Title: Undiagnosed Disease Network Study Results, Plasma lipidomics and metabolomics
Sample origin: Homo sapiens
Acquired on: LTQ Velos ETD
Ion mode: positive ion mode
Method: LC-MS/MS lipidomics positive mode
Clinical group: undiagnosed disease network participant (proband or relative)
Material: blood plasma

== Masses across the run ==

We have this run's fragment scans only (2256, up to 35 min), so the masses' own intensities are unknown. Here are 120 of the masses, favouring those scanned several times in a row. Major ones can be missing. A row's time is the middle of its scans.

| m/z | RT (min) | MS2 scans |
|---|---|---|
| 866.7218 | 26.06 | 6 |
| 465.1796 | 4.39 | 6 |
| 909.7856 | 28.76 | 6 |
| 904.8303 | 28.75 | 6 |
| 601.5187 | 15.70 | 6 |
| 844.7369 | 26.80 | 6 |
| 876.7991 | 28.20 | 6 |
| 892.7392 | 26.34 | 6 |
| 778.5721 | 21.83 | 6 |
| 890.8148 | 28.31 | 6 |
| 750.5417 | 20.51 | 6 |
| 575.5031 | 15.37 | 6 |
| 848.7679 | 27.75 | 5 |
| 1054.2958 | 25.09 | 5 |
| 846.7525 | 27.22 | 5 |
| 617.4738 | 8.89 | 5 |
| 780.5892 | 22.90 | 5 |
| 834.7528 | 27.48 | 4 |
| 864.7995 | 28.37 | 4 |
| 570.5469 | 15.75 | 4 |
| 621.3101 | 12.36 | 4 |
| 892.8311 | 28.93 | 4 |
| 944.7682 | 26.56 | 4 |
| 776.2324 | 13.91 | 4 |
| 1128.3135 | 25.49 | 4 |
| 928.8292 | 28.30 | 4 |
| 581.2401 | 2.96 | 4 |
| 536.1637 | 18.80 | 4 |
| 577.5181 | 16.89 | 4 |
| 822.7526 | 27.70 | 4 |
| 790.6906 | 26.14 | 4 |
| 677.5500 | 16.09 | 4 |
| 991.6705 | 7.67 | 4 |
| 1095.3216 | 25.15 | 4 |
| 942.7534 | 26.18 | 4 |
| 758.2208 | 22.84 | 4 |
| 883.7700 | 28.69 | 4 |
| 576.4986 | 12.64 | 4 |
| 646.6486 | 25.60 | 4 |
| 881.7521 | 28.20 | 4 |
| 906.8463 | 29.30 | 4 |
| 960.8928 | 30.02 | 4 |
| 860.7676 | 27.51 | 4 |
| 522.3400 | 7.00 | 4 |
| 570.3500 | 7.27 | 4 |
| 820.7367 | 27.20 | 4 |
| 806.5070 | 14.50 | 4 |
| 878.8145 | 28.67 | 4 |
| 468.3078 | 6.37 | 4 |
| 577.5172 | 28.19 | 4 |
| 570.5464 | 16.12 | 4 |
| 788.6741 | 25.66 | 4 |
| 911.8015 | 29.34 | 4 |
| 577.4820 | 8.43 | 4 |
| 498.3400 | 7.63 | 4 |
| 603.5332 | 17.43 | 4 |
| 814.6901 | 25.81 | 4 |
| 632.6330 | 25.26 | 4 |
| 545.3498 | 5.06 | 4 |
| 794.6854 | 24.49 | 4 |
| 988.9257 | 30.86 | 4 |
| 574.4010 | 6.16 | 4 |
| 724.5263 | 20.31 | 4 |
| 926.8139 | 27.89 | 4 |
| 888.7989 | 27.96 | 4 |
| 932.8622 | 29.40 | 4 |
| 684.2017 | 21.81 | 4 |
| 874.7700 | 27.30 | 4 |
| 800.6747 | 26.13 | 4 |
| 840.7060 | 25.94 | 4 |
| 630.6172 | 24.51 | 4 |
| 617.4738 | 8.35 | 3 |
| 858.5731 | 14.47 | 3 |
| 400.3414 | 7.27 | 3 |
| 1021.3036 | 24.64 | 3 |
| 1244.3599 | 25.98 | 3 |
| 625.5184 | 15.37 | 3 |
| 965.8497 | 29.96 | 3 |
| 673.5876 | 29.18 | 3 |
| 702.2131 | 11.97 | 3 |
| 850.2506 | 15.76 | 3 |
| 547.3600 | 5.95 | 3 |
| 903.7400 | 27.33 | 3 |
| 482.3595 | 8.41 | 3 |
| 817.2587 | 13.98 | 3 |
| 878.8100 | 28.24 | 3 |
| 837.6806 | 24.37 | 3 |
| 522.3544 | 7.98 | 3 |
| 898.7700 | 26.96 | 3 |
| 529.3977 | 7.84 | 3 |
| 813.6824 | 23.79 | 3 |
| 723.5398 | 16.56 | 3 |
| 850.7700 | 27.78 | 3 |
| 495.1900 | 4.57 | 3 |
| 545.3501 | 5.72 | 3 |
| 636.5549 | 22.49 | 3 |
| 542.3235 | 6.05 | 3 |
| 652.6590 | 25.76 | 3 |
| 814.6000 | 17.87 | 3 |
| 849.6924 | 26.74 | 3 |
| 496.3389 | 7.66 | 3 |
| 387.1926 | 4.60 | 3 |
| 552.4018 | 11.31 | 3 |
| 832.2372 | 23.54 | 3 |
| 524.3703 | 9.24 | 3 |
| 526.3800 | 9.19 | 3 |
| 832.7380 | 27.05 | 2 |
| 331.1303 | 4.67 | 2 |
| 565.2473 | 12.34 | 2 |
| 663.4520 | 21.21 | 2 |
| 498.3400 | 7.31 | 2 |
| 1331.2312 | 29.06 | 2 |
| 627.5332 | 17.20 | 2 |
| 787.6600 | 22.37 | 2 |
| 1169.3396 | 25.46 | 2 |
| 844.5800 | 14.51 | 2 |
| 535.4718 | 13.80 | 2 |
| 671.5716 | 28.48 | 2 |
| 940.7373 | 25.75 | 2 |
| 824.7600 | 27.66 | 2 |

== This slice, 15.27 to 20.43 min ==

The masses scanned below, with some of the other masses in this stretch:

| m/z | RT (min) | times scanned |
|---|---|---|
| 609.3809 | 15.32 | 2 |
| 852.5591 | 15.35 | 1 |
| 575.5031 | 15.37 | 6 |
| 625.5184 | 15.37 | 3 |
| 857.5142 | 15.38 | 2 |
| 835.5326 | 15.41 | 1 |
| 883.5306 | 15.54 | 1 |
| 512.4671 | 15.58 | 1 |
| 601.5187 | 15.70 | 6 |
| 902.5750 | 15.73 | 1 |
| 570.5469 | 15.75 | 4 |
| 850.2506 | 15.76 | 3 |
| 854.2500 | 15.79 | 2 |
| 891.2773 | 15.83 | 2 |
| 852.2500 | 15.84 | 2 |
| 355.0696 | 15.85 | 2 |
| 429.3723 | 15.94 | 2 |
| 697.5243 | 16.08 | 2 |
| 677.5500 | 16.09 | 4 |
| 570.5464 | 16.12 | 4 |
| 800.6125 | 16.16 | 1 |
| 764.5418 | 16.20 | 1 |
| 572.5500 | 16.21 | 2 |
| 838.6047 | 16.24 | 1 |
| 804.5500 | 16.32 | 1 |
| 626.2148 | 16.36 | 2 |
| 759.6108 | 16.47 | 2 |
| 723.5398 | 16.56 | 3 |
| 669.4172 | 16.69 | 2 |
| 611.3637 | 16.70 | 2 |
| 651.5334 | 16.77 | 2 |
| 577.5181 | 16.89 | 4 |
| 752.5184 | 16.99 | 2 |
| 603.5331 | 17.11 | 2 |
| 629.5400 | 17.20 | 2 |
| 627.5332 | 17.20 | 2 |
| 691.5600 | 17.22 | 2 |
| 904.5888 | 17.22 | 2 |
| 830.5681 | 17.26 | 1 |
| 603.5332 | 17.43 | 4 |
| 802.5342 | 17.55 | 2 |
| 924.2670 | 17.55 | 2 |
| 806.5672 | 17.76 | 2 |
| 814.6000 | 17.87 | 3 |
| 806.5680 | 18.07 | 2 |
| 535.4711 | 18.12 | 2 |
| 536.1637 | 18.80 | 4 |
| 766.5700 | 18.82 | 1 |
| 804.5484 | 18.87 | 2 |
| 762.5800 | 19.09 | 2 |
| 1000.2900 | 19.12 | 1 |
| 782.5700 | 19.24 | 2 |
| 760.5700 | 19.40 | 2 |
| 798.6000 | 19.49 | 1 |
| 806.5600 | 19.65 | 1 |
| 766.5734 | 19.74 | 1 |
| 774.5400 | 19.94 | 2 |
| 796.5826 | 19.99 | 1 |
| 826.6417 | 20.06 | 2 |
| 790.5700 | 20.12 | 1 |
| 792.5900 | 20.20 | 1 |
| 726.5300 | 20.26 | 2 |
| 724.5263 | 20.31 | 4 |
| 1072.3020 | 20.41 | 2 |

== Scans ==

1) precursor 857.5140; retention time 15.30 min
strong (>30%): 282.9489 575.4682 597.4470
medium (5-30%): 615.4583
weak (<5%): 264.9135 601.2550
Likely the lipid PI 34:2 (C43H79O13P, [M+Na]+). A better scan would help confirm this. Confidence 0.78.
Peak formulas, by exact mass:
  282.9489: C6H4O11P+
  575.4682: C36H63O5+

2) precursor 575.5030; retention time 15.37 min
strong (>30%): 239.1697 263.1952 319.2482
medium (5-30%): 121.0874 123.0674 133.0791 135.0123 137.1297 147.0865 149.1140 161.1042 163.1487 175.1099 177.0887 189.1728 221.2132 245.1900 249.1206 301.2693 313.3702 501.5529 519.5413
Ion formula C37H67O4+; adduct and structure open. A better scan would help confirm this. Some main peaks are unassigned, so the spectrum may be mixed.

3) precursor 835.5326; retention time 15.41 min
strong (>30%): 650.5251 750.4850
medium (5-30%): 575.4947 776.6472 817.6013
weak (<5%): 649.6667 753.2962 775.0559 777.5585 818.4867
Comes out with scan 1, and together they fit one molecule, C43H79O13P, as [M+Na]+ there and [M+H]+ here. That would make the ion C43H80O13P+.
Peak formulas, by exact mass:
  750.4850: C42H71O9P+•

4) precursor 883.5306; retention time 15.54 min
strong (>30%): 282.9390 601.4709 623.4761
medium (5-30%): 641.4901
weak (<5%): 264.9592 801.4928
Best ion formula, uncertain: C47H80O13P+. A better scan would help confirm this.

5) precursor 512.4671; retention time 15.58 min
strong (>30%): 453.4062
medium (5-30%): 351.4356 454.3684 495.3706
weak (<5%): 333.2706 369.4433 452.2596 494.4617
Best ion formula, uncertain: C31H62NO4+. A better scan would help confirm this.

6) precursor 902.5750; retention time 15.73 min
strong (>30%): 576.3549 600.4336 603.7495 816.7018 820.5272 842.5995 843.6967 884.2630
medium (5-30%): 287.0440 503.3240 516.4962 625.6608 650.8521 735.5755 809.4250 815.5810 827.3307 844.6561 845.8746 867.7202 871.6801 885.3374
Ion formula C47H85NO13P+; adduct and structure open. This ion alone may not settle the call.

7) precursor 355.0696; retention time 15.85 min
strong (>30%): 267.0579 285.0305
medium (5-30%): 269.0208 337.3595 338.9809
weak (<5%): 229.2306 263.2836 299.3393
Reads as siloxane background ion. A better scan would help confirm this. Confidence 0.93.

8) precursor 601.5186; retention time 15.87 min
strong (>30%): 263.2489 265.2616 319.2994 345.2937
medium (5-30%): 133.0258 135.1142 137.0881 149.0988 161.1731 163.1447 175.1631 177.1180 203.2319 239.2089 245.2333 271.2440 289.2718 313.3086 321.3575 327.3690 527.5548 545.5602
Best ion formula, uncertain: C39H69O4+.

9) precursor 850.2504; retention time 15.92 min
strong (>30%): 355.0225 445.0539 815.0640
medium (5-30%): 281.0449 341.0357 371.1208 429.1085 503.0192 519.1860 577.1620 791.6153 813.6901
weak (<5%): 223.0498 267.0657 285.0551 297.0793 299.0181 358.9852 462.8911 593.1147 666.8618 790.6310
Reads as siloxane background ion. A better scan would help confirm this. Confidence 0.93.

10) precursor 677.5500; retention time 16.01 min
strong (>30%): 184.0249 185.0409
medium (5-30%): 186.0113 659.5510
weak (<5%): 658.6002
Best ion formula, uncertain: C37H76N2O6P+. The selected precursor is its M+2 isotope peak. Confidence 0.57.

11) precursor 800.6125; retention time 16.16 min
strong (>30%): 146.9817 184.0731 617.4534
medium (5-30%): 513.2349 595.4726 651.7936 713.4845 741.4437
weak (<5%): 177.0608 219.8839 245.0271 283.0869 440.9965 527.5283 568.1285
Likely formula C45H86NO8P ([M+H]+, ion C45H87NO8P+). A better scan would help confirm this. Confidence 0.81.
Peak formulas, by exact mass:
  184.0731: C5H15NO4P+
  595.4726: C35H66NO4P+•
  617.4534: C34H66O7P+

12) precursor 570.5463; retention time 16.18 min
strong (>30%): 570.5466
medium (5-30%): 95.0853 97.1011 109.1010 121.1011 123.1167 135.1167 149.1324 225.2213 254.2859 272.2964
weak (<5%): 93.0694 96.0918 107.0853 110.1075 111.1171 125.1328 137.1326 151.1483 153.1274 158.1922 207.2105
By mass alone: 153.1274 C10H17O+, 151.1483 C11H19+, 149.1324 C11H17+, 137.1326 C10H17+, 135.1167 C10H15+, 125.1328 C9H17+, 123.1167 C9H15+, 121.1011 C9H13+, 111.1171 C8H15+, 109.1010 C8H13+, 107.0853 C8H11+, 97.1011 C7H13+, 95.0853 C7H11+, 93.0694 C7H9+.

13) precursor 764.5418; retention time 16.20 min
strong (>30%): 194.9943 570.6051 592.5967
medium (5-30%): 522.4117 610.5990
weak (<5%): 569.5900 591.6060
Best ion formula, uncertain: C40H79NO10P+. A better scan would help confirm this.

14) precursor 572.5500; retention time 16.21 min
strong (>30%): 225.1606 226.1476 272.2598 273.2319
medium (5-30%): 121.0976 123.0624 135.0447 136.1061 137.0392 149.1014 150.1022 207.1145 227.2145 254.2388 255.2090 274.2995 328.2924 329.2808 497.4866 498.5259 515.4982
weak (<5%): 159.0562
By mass alone: 150.1022 C8H12N3+, 121.0976 C4H13N2O2+.

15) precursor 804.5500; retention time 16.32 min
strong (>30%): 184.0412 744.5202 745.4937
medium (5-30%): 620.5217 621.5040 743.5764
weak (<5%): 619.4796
Ion formula C46H79NO8P+; adduct and structure open. A better scan would help confirm this. Some main peaks are unassigned, so the spectrum may be mixed.

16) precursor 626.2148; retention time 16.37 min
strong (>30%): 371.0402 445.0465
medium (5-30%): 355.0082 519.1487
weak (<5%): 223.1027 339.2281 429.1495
Reads as siloxane background ion. A better scan would help confirm this. Confidence 0.93.

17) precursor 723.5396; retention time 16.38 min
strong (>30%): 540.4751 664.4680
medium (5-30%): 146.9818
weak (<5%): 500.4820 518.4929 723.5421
Tentatively the lipid SM 34:2;O2 (C39H77N2O6P, [M+Na]+). Confidence 0.55.
Peak formulas, by exact mass:
  146.9818: C2H5NaO4P+
  664.4680: C36H68NNaO6P+ (loss of C3H9N)
  723.5421: C39H77N2NaO6P+ precursor

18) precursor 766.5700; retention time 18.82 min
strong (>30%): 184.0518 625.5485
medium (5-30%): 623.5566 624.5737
Best ion formula, uncertain: C44H81NO7P+. Confidence 0.77. Likely class: Glycerophospholipids. A better scan would help confirm this.

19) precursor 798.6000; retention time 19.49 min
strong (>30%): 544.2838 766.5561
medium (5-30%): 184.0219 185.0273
Best ion formula, uncertain: C45H85NO8P+. Some main peaks are unassigned, so the spectrum may be mixed.

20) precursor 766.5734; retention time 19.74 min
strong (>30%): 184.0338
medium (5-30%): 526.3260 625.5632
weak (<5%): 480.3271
Ion formula C44H81NO7P+; adduct and structure open. Some main peaks are unassigned, so the spectrum may be mixed.

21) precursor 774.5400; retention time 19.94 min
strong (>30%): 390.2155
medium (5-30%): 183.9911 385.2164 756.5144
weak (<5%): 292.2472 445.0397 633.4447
Ion formula C45H77NO7P+; adduct and structure open. Confidence 0.96. Likely class: Glycerophospholipids. A better scan would help confirm this.
Peak formulas, by exact mass:
  385.2164: C27H29O2+

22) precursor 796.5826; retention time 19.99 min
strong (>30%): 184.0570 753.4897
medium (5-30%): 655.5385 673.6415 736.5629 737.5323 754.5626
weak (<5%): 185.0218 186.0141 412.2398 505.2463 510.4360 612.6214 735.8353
Best ion formula, uncertain: C45H83NO8P+. A better scan would help confirm this.

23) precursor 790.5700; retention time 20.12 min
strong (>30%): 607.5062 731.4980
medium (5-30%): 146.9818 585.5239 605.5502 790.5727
Likely formula C44H82NO7P ([M+Na]+, ion C44H82NNaO7P+). Confidence 0.76.
Peak formulas, by exact mass:
  146.9818: C2H5NaO4P+
  585.5239: C39H69O3+
  605.5502: C39H73O4+
  731.4980: C41H73NaO7P+ (loss of C3H9N)
  790.5727: C44H82NNaO7P+ precursor

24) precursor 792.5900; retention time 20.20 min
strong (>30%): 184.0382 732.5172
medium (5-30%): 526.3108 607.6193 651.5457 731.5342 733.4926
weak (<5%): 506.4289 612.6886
Best ion formula, uncertain: C46H83NO7P+. Confidence 0.82.
Peak formulas, by exact mass:
  184.0382: C11H6NO2+
  607.6193: C44H79+
  651.5457: C40H76O4P+
  731.5342: C44H76O6P+ (loss of C2H7NO)

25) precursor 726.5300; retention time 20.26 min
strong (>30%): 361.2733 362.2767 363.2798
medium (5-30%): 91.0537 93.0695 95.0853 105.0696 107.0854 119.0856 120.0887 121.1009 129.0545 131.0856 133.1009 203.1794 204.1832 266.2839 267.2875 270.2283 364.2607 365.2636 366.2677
By mass alone: 133.1009 C10H13+, 131.0856 C10H11+, 129.0545 C6H9O3+, 121.1009 C9H13+, 119.0856 C9H11+, 107.0854 C8H11+, 105.0696 C8H9+, 95.0853 C7H11+, 93.0695 C7H9+, 91.0537 C7H7+.

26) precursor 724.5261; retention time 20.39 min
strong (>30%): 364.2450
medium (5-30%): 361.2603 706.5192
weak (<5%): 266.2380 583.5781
Best ion formula, uncertain: C41H75NO7P+. A better scan would help confirm this.

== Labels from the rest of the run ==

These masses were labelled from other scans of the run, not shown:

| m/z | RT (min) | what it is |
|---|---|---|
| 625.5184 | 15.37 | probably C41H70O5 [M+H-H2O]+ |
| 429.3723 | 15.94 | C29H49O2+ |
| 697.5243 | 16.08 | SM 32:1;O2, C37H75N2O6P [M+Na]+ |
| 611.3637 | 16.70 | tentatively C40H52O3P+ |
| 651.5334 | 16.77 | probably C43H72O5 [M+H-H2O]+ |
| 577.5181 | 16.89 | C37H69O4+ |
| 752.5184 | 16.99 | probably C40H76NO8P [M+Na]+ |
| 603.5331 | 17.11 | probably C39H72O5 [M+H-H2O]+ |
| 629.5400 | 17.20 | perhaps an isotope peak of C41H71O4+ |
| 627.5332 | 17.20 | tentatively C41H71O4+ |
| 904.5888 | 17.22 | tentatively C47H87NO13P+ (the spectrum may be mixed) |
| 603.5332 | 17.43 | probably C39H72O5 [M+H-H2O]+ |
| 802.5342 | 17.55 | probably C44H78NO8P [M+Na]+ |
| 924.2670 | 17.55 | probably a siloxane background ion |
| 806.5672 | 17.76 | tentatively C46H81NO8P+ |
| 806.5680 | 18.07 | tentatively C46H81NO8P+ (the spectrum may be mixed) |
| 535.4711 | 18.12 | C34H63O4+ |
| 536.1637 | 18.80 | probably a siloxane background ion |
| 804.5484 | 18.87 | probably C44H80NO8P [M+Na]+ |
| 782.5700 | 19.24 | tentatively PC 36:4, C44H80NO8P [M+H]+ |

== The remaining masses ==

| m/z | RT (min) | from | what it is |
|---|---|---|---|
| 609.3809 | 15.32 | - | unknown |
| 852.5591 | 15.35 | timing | probably [M+NH4]+ of the molecule that gives 857.5142 (likely PI 34:2) |
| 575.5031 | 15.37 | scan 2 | probably C37H67O4+ (the spectrum may be mixed) |
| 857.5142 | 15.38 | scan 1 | likely PI 34:2, C43H79O13P [M+Na]+ |
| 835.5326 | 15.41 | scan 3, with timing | probably [M+H]+ of the molecule that gives 857.5142 (likely PI 34:2) |
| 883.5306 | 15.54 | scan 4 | tentatively C47H80O13P+ |
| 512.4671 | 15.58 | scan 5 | tentatively C31H62NO4+ |
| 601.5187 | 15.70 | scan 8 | tentatively C39H69O4+ |
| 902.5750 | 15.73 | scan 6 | probably C47H85NO13P+ |
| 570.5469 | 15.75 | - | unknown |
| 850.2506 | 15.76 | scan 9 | probably a siloxane background ion |
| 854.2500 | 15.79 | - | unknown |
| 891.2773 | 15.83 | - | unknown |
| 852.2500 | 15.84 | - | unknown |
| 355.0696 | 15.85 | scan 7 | probably a siloxane background ion |
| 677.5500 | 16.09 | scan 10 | perhaps an isotope peak of C37H76N2O6P+ |
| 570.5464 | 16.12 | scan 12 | unknown |
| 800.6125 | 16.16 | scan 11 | probably C45H86NO8P [M+H]+ |
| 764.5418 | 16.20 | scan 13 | tentatively C40H79NO10P+ |
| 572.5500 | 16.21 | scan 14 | unknown |
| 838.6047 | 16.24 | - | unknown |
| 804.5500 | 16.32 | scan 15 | probably C46H79NO8P+ (the spectrum may be mixed) |
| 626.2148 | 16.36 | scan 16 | probably a siloxane background ion |
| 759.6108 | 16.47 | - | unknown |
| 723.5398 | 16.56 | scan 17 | tentatively SM 34:2;O2, C39H77N2O6P [M+Na]+ |
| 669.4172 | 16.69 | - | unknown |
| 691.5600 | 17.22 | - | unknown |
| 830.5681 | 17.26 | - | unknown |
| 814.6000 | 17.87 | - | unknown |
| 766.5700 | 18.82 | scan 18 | tentatively C44H81NO7P+ |
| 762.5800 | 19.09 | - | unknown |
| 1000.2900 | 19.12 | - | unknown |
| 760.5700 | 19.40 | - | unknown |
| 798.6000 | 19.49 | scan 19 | tentatively C45H85NO8P+ (the spectrum may be mixed) |
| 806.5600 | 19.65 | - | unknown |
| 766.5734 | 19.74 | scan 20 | probably C44H81NO7P+ (the spectrum may be mixed) |
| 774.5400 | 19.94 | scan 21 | probably C45H77NO7P+ |
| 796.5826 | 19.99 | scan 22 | tentatively C45H83NO8P+ |
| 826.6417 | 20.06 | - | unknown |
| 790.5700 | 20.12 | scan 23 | probably C44H82NO7P [M+Na]+ |
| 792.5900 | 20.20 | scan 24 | tentatively C46H83NO7P+ |
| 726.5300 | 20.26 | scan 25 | unknown |
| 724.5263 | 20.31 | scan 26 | tentatively C41H75NO7P+ |
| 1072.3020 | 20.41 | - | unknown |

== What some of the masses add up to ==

- At 15.38 min, 3 masses probably come from one molecule, likely PI 34:2 (C43H79O13P): 857.5142 [M+Na]+, 835.5326 [M+H]+ and 852.5591 [M+NH4]+.